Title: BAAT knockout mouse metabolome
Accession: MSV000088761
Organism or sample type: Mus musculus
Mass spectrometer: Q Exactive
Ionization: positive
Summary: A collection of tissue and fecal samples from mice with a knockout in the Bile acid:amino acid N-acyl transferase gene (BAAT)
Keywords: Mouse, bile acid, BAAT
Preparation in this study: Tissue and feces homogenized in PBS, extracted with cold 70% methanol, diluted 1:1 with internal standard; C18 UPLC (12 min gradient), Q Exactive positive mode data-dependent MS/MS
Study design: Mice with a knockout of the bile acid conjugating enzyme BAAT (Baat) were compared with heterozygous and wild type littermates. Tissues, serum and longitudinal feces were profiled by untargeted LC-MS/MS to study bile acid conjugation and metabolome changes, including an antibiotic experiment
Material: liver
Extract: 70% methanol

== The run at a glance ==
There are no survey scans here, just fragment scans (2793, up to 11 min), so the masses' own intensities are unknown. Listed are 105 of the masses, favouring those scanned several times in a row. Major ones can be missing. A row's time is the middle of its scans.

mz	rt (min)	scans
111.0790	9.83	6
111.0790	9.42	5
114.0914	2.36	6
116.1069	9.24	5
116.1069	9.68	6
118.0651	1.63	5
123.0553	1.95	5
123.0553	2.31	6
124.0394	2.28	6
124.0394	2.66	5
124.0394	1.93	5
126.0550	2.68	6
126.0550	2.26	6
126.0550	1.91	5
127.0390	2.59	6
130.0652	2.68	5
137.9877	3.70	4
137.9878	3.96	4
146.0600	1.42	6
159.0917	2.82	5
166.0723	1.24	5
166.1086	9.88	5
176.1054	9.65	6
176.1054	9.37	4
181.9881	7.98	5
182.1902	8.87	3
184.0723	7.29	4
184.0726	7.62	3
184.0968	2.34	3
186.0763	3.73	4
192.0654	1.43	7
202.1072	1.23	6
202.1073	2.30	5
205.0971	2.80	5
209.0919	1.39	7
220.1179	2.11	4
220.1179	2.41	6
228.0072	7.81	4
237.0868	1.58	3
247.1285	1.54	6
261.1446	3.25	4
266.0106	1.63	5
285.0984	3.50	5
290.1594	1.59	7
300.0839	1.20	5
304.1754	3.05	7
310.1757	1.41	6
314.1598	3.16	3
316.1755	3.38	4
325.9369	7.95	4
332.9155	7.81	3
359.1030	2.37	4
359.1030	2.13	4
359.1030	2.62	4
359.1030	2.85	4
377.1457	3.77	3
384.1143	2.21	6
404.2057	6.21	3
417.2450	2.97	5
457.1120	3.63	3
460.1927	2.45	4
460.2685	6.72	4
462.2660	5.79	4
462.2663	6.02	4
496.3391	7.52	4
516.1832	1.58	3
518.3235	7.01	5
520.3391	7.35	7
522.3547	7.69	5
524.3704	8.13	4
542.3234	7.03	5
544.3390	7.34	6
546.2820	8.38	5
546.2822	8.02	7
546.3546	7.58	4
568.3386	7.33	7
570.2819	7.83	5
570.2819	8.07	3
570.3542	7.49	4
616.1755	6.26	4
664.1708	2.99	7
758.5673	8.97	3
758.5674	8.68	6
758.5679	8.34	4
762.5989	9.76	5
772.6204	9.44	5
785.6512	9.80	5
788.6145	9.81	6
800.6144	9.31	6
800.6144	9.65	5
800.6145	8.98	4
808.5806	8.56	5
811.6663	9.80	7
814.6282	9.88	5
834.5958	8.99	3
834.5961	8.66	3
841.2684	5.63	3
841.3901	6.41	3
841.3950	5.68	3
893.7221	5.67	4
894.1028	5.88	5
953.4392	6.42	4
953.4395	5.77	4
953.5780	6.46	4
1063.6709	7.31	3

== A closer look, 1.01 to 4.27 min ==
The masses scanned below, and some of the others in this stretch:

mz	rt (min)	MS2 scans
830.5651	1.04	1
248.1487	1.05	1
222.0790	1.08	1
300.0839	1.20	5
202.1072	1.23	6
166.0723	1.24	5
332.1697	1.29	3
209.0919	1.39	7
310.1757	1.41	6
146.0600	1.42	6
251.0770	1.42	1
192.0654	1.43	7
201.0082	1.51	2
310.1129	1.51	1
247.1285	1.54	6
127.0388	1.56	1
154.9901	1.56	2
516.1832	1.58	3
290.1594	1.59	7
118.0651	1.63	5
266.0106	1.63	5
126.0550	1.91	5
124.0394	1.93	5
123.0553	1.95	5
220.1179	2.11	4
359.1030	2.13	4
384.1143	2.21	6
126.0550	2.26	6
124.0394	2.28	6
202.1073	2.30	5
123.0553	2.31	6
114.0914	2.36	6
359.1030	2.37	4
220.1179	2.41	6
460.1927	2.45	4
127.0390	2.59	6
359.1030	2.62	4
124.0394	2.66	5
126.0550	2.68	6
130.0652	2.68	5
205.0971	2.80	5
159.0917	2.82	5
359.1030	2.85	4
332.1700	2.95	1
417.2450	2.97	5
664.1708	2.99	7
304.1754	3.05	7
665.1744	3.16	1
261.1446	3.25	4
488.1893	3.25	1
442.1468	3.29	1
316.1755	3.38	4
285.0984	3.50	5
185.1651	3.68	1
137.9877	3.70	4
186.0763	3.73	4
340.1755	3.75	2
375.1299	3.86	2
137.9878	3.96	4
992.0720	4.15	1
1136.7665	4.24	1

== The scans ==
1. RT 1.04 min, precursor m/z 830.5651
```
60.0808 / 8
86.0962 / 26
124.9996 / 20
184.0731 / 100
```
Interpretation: Tentative composition C46H82NNaO8P+.
Assigned peaks: 60.0808 = C3H10N+; 86.0962 = C5H12N+

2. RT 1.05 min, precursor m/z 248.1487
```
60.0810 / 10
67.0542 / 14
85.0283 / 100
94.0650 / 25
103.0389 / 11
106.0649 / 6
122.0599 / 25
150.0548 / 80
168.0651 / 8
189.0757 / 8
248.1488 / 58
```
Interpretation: Fragments are those of a acylcarnitine. Mass fits CAR 4:0;O, C11H21NO5, as [M+H]+.
Assigned peaks: 60.0810 = C3H10N+; 67.0542 = C5H7+; 85.0283 = C4H5O2+; 94.0650 = C6H8N+; 103.0389 = C4H7O3+; 106.0649 = C7H8N+; 122.0599 = C7H8NO+; 150.0548 = C8H8NO2+; 168.0651 = C8H10NO3+; 189.0757 = C8H13O5+ loss of C3H9N; 248.1488 = C11H22NO5+ precursor

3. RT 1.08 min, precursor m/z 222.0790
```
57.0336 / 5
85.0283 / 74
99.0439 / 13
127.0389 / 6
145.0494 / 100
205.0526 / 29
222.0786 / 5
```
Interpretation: Ion formula C8H16NO4S+; adduct and structure open.
Assigned peaks: 57.0336 = C3H5O+; 85.0283 = C4H5O2+; 99.0439 = C5H7O2+; 127.0389 = C6H7O3+; 145.0494 = C6H9O4+ loss of C2H7NS; 205.0526 = C8H13O4S+ loss of NH3; 222.0786 = C8H16NO4S+ precursor

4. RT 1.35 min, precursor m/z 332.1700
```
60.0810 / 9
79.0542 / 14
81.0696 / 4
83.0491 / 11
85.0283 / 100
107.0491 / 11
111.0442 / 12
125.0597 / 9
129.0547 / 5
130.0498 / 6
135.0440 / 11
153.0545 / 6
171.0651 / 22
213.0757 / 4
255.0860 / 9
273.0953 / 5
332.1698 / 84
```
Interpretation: Ion formula C15H26NO7+; adduct and structure open.
Assigned peaks: 60.0810 = C3H10N+; 79.0542 = C6H7+; 81.0696 = C6H9+; 83.0491 = C5H7O+; 85.0283 = C4H5O2+; 107.0491 = C7H7O+; 111.0442 = C6H7O2+; 125.0597 = C7H9O2+; 129.0547 = C6H9O3+; 130.0498 = C5H8NO3+; 135.0440 = C8H7O2+; 153.0545 = C8H9O3+; 171.0651 = C8H11O4+; 213.0757 = C10H13O5+; 255.0860 = C12H15O6+; 332.1698 = C15H26NO7+ precursor

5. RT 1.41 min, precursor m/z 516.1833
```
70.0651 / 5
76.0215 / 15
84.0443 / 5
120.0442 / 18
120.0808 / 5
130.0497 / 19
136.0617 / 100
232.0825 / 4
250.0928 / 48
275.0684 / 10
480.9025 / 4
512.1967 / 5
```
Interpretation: Tentative composition C22H26N7O8+.
Assigned peaks: 70.0651 = C4H8N+; 84.0443 = C4H6NO+; 120.0442 = C7H6NO+; 130.0497 = C5H8NO3+; 136.0617 = C5H6N5+; 232.0825 = C10H10N5O2+; 275.0684 = C16H9N3O2+•

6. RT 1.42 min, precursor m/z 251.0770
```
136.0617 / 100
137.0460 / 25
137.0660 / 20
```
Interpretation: Ion formula C10H11N4O4+; adduct and structure open. Another ion of the same compound would help confirm this.

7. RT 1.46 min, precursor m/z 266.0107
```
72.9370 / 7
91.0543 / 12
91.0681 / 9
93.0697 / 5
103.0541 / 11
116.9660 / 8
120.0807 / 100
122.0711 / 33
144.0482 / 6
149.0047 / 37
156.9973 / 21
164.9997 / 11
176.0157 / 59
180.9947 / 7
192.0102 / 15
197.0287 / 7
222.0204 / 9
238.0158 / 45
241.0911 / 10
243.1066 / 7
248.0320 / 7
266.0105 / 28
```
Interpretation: Probably not a sample metabolite as such: iron adduct ion, FeC10H12NO4+.

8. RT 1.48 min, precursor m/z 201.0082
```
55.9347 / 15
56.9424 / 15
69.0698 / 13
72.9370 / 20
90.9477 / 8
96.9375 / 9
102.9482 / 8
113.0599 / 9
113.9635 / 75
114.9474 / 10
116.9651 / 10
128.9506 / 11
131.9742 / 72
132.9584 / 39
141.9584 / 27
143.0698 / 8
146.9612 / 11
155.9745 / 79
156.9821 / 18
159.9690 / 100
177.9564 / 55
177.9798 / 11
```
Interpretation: Reads as inorganic or metal-containing ion.

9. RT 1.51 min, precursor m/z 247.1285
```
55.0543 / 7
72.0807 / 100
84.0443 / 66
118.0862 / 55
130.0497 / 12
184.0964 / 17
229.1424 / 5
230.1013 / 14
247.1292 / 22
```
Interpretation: Likely gamma-glutamylvaline, CC(C)C(NC(=O)CCC(N)C(=O)O)C(=O)O (C10H18N2O5, [M+H]+). Likely class: Carboxylic acids and derivatives.
Candidates for C10H18N2O5 [M+H]+, with the chance of each: gamma-glutamylvaline, CC(C)C(NC(=O)CCC(N)C(=O)O)C(=O)O 71%; 2-amino-5-[[(1S)-1-carboxybutyl]amino]-5-oxopentanoic acid, CCCC(NC(=O)CCC(N)C(=O)O)C(=O)O 4%; something else 25%
Assigned peaks: 55.0543 = C4H7+; 72.0807 = C4H10N+ valine immonium; 84.0443 = C4H6NO+; 118.0862 = C5H12NO2+; 130.0497 = C5H8NO3+; 184.0964 = C9H14NO3+ loss of CH5NO2; 230.1013 = C10H16NO5+ loss of NH3; 247.1292 = C10H19N2O5+ precursor

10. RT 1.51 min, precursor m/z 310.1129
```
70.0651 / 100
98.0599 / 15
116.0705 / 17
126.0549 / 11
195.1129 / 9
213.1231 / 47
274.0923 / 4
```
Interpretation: Likely N-acetylneuraminate, CC(=O)NC1C(O)CC(O)(C(=O)O)OC1C(O)C(O)CO or a close isomer (C11H19NO9, [M+H]+). Likely class: Organooxygen compounds.
Assigned peaks: 70.0651 = C4H8N+; 98.0599 = C5H8NO+; 116.0705 = C5H10NO2+; 126.0549 = C6H8NO2+; 274.0923 = C11H16NO7+ loss of 2 H2O

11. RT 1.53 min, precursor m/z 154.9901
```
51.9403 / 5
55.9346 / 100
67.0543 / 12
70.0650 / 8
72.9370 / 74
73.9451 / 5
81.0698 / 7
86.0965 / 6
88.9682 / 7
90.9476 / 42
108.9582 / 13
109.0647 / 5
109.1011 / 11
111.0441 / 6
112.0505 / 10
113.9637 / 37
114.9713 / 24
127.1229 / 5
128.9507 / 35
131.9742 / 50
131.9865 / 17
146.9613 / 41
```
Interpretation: Reads as inorganic or metal-containing ion.

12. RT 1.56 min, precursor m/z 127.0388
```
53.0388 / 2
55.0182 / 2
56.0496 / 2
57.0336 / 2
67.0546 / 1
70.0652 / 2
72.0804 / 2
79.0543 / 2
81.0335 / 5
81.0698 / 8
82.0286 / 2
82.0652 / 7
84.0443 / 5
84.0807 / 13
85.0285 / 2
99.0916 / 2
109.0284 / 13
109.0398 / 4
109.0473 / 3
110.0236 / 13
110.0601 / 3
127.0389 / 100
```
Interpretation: Precursor loses H2O to 109.0284, C2H2O to 85.0285, CH2O2 to 81.0335, C2H2O3 to 53.0388. Fragments with one fitting formula: 109.0284 C6H5O2+, 85.0285 C4H5O2+, 82.0286 C4H4NO+, 81.0335 C5H5O+, 79.0543 C6H7+, 67.0546 C5H7+, 57.0336 C3H5O+, 55.0182 C3H3O+, 53.0388 C4H5+. No formula scored well. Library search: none.

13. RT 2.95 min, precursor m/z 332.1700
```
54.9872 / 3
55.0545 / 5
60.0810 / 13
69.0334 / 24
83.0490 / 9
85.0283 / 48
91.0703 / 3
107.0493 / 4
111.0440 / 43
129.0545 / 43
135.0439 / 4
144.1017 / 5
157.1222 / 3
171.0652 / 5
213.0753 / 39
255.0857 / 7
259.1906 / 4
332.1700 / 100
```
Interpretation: Ion formula C15H26NO7+; adduct and structure open. Likely class: Fatty Acyls.
Assigned peaks: 55.0545 = C4H7+; 60.0810 = C3H10N+; 69.0334 = C4H5O+; 83.0490 = C5H7O+; 85.0283 = C4H5O2+; 107.0493 = C7H7O+; 111.0440 = C6H7O2+; 129.0545 = C6H9O3+; 135.0439 = C8H7O2+; 144.1017 = C7H14NO2+; 157.1222 = C9H17O2+; 171.0652 = C8H11O4+; 213.0753 = C10H13O5+; 255.0857 = C12H15O6+; 332.1700 = C15H26NO7+ precursor

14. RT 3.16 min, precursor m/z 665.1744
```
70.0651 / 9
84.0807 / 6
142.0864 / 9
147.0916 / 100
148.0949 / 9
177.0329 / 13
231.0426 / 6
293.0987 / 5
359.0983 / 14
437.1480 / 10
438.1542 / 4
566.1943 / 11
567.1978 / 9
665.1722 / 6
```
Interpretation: Fragments with one fitting formula: 147.0916 C9H11N2+, 142.0864 C7H12NO2+, 84.0807 C5H10N+, 70.0651 C4H8N+. No formula scored well. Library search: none.

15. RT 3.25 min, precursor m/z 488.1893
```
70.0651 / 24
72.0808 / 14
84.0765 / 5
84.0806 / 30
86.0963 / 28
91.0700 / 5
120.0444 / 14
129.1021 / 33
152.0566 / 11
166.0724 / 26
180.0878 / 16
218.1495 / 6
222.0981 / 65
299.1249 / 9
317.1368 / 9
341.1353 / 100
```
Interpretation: C21H26N7O7+; most likely C21H25N7O7 as [M+H]+. No structure assigned.
Candidates for C21H25N7O7 [M+H]+, with the chance of each: CC(=O)N1c2c(nc(N)[nH]c2=O)NCC1CNc1ccc(C(=O)NC(CCC(=O)O)C(=O)O)cc1 45%; Nc1nc2c(c(=O)[nH]1)N(C=O)C(CCNc1ccc(C(=O)NC(CCC(=O)O)C(=O)O)cc1)CN2 8%; CC(=O)Nc1nc2c(c(=O)[nH]1)NC(CNc1ccc(C(=O)NC(CCC(=O)O)C(=O)O)cc1)CN2 (in silico) 5%; something else 42%
Assigned peaks: 70.0651 = C4H8N+; 72.0808 = C4H10N+; 84.0806 = C5H10N+; 86.0963 = C5H12N+; 120.0444 = C7H6NO+; 152.0566 = C5H6N5O+; 166.0724 = C6H8N5O+; 180.0878 = C7H10N5O+; 218.1495 = C9H20N3O3+; 222.0981 = C9H12N5O2+; 299.1249 = C14H15N6O2+

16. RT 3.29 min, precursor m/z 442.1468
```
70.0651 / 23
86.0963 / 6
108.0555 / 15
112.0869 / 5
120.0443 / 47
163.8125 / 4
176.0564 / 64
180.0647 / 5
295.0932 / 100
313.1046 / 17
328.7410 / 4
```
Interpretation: Neutral formula C19H19N7O6 ([M+H]+); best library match folic acid, SMILES Nc1nc(=O)c2nc(CNc3ccc(C(=O)NC(CCC(=O)O)C(=O)O)cc3)cnc2[nH]1. Isomers are not excluded. Belongs to Organic acids and derivatives > Carboxylic acids and derivatives.
Assigned peaks: 108.0555 = C5H6N3+; 120.0443 = C7H6NO+; 176.0564 = C7H6N5O+; 313.1046 = C14H13N6O3+

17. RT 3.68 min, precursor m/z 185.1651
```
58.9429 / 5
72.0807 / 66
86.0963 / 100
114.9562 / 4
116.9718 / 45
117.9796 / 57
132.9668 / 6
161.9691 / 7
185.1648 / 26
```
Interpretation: Ion formula C10H21N2O+; adduct and structure open. Likely class: Carboxylic acids and derivatives.
Assigned peaks: 72.0807 = C4H10N+; 86.0963 = C5H12N+ loss of C5H9NO; 185.1648 = C10H21N2O+ precursor

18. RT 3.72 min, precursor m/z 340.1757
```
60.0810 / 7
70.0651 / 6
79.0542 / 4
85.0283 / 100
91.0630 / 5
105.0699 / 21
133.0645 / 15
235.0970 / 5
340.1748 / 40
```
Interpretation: Ion formula C17H26NO6+; adduct and structure open. Likely class: Fatty Acyls.
Assigned peaks: 60.0810 = C3H10N+; 70.0651 = C4H8N+; 79.0542 = C6H7+; 85.0283 = C4H5O2+; 105.0699 = C8H9+; 133.0645 = C9H9O+; 235.0970 = C13H15O4+; 340.1748 = C17H26NO6+ precursor

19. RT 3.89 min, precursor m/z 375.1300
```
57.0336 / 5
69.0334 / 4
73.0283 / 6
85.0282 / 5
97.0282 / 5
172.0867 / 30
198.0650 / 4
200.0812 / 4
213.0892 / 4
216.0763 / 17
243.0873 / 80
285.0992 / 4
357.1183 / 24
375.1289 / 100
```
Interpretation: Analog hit: Riboflavin | Cc1cc2nc3c(=O)[nH]c(=O)nc-3n(CC(O)C(O)C(O)CO)c2cc1C | [M+H]+ | delta -2.0157 | -H2. Formula C17H18N4O6, [M+H]+. The link is tentative.
Assigned peaks: 57.0336 = C3H5O+; 69.0334 = C4H5O+; 73.0283 = C3H5O2+; 97.0282 = C5H5O2+; 172.0867 = C10H10N3+; 198.0650 = C11H8N3O+; 200.0812 = C11H10N3O+; 216.0763 = C11H10N3O2+; 243.0873 = C12H11N4O2+; 357.1183 = C17H17N4O5+ loss of H2O; 375.1289 = C17H19N4O6+ precursor

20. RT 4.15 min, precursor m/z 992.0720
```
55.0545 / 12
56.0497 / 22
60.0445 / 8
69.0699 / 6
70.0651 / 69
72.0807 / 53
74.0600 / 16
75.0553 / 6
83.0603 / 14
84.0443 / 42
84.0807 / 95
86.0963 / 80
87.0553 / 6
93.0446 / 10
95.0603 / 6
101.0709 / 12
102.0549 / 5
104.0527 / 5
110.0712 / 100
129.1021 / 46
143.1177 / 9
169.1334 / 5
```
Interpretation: Fragments with one fitting formula: 169.1334 C9H17N2O+, 143.1177 C7H15N2O+, 110.0712 C5H8N3+, 102.0549 C4H8NO2+, 101.0709 C4H9N2O+, 95.0603 C5H7N2+, 93.0446 C5H5N2+, 87.0553 C3H7N2O+, 86.0963 C5H12N+, 84.0807 C5H10N+, 84.0443 C4H6NO+, 83.0603 C4H7N2+, 75.0553 C2H7N2O+, 74.0600 C3H8NO+, 72.0807 C4H10N+, 70.0651 C4H8N+, 69.0699 C5H9+, 60.0445 C2H6NO+, 56.0497 C3H6N+, 55.0545 C4H7+. Commonly read as 110.0712 (histidine immonium), 86.0963 (leucine or isoleucine immonium), 84.0807 (lysine or pipecolate immonium), though other structures fit. No formula scored well. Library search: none.

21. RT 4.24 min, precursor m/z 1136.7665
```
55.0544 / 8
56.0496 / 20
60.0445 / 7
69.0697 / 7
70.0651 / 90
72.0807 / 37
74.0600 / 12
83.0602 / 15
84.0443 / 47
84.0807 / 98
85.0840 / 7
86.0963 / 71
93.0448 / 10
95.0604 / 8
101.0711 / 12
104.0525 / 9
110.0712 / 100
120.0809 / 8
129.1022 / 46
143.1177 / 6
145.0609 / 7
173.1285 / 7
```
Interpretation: Fragments with one fitting formula: 173.1285 C8H17N2O2+, 145.0609 C5H9N2O3+, 143.1177 C7H15N2O+, 110.0712 C5H8N3+, 101.0711 C4H9N2O+, 95.0604 C5H7N2+, 93.0448 C5H5N2+, 86.0963 C5H12N+, 84.0807 C5H10N+, 84.0443 C4H6NO+, 83.0602 C4H7N2+, 74.0600 C3H8NO+, 72.0807 C4H10N+, 70.0651 C4H8N+, 69.0697 C5H9+, 60.0445 C2H6NO+, 56.0496 C3H6N+, 55.0544 C4H7+. Commonly read as 110.0712 (histidine immonium), 86.0963 (leucine or isoleucine immonium), 84.0807 (lysine or pipecolate immonium), though other structures fit. No formula scored well. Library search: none.

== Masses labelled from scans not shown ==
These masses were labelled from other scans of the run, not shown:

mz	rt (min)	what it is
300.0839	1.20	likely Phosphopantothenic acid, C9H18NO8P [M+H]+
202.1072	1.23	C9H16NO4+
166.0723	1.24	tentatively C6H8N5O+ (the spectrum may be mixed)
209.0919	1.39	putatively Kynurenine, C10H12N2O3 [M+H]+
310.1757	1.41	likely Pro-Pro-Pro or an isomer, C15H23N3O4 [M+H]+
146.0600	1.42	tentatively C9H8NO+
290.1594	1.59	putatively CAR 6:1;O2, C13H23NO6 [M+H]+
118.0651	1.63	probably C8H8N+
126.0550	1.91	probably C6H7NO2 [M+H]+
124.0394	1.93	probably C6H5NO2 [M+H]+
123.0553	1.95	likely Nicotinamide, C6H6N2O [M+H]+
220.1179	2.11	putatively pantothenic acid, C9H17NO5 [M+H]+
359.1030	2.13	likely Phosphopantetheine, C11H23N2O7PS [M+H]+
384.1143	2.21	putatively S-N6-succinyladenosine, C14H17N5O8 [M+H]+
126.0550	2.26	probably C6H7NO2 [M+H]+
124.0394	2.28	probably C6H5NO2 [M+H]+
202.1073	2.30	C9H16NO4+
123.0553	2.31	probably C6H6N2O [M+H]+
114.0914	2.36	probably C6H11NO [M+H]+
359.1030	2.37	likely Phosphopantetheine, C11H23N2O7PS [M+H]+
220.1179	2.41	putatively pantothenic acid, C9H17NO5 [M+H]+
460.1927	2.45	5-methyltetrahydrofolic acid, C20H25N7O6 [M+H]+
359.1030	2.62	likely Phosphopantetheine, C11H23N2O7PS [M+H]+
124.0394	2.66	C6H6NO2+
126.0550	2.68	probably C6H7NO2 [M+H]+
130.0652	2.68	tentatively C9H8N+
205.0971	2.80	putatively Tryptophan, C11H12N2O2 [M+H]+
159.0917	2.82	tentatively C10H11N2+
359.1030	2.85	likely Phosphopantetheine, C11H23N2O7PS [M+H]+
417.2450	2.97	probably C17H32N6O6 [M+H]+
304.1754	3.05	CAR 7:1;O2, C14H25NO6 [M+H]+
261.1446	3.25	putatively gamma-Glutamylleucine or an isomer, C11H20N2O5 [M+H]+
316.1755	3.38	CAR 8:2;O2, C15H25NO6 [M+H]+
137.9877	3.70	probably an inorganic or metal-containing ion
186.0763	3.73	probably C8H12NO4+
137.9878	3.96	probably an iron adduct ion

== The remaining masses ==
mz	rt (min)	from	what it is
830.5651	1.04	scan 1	tentatively C46H82NNaO8P+
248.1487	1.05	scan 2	CAR 4:0;O, C11H21NO5 [M+H]+
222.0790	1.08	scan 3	C8H16NO4S+
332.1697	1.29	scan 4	C15H26NO7+
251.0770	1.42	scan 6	probably C10H11N4O4+
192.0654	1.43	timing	probably [M+H-NH3]+ of the molecule that gives 209.0919 (putatively Kynurenine)
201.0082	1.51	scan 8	probably an inorganic or metal-containing ion
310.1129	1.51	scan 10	likely N-acetylneuraminate or an isomer, C11H19NO9 [M+H]+
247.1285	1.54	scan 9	likely gamma-glutamylvaline, C10H18N2O5 [M+H]+
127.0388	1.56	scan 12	unlabelled
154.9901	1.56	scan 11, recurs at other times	probably an inorganic or metal-containing ion (perhaps background, or a peak's tail)
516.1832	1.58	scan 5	tentatively C22H26N7O8+
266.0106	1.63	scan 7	probably an iron adduct ion
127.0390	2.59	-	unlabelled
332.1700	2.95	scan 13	C15H26NO7+
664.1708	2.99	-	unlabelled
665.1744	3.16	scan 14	unlabelled
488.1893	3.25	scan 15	probably C21H25N7O7 [M+H]+
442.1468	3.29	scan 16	putatively folic acid, C19H19N7O6 [M+H]+
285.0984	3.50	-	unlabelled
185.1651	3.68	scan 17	C10H21N2O+
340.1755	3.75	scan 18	C17H26NO6+
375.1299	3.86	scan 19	probably C17H18N4O6 [M+H]+
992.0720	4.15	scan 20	unlabelled
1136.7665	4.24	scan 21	unlabelled

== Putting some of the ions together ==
- At 1.39 min, 2 masses probably come from one molecule, putatively Kynurenine (C10H12N2O3): 209.0919 [M+H]+ and 192.0654 [M+H-NH3]+.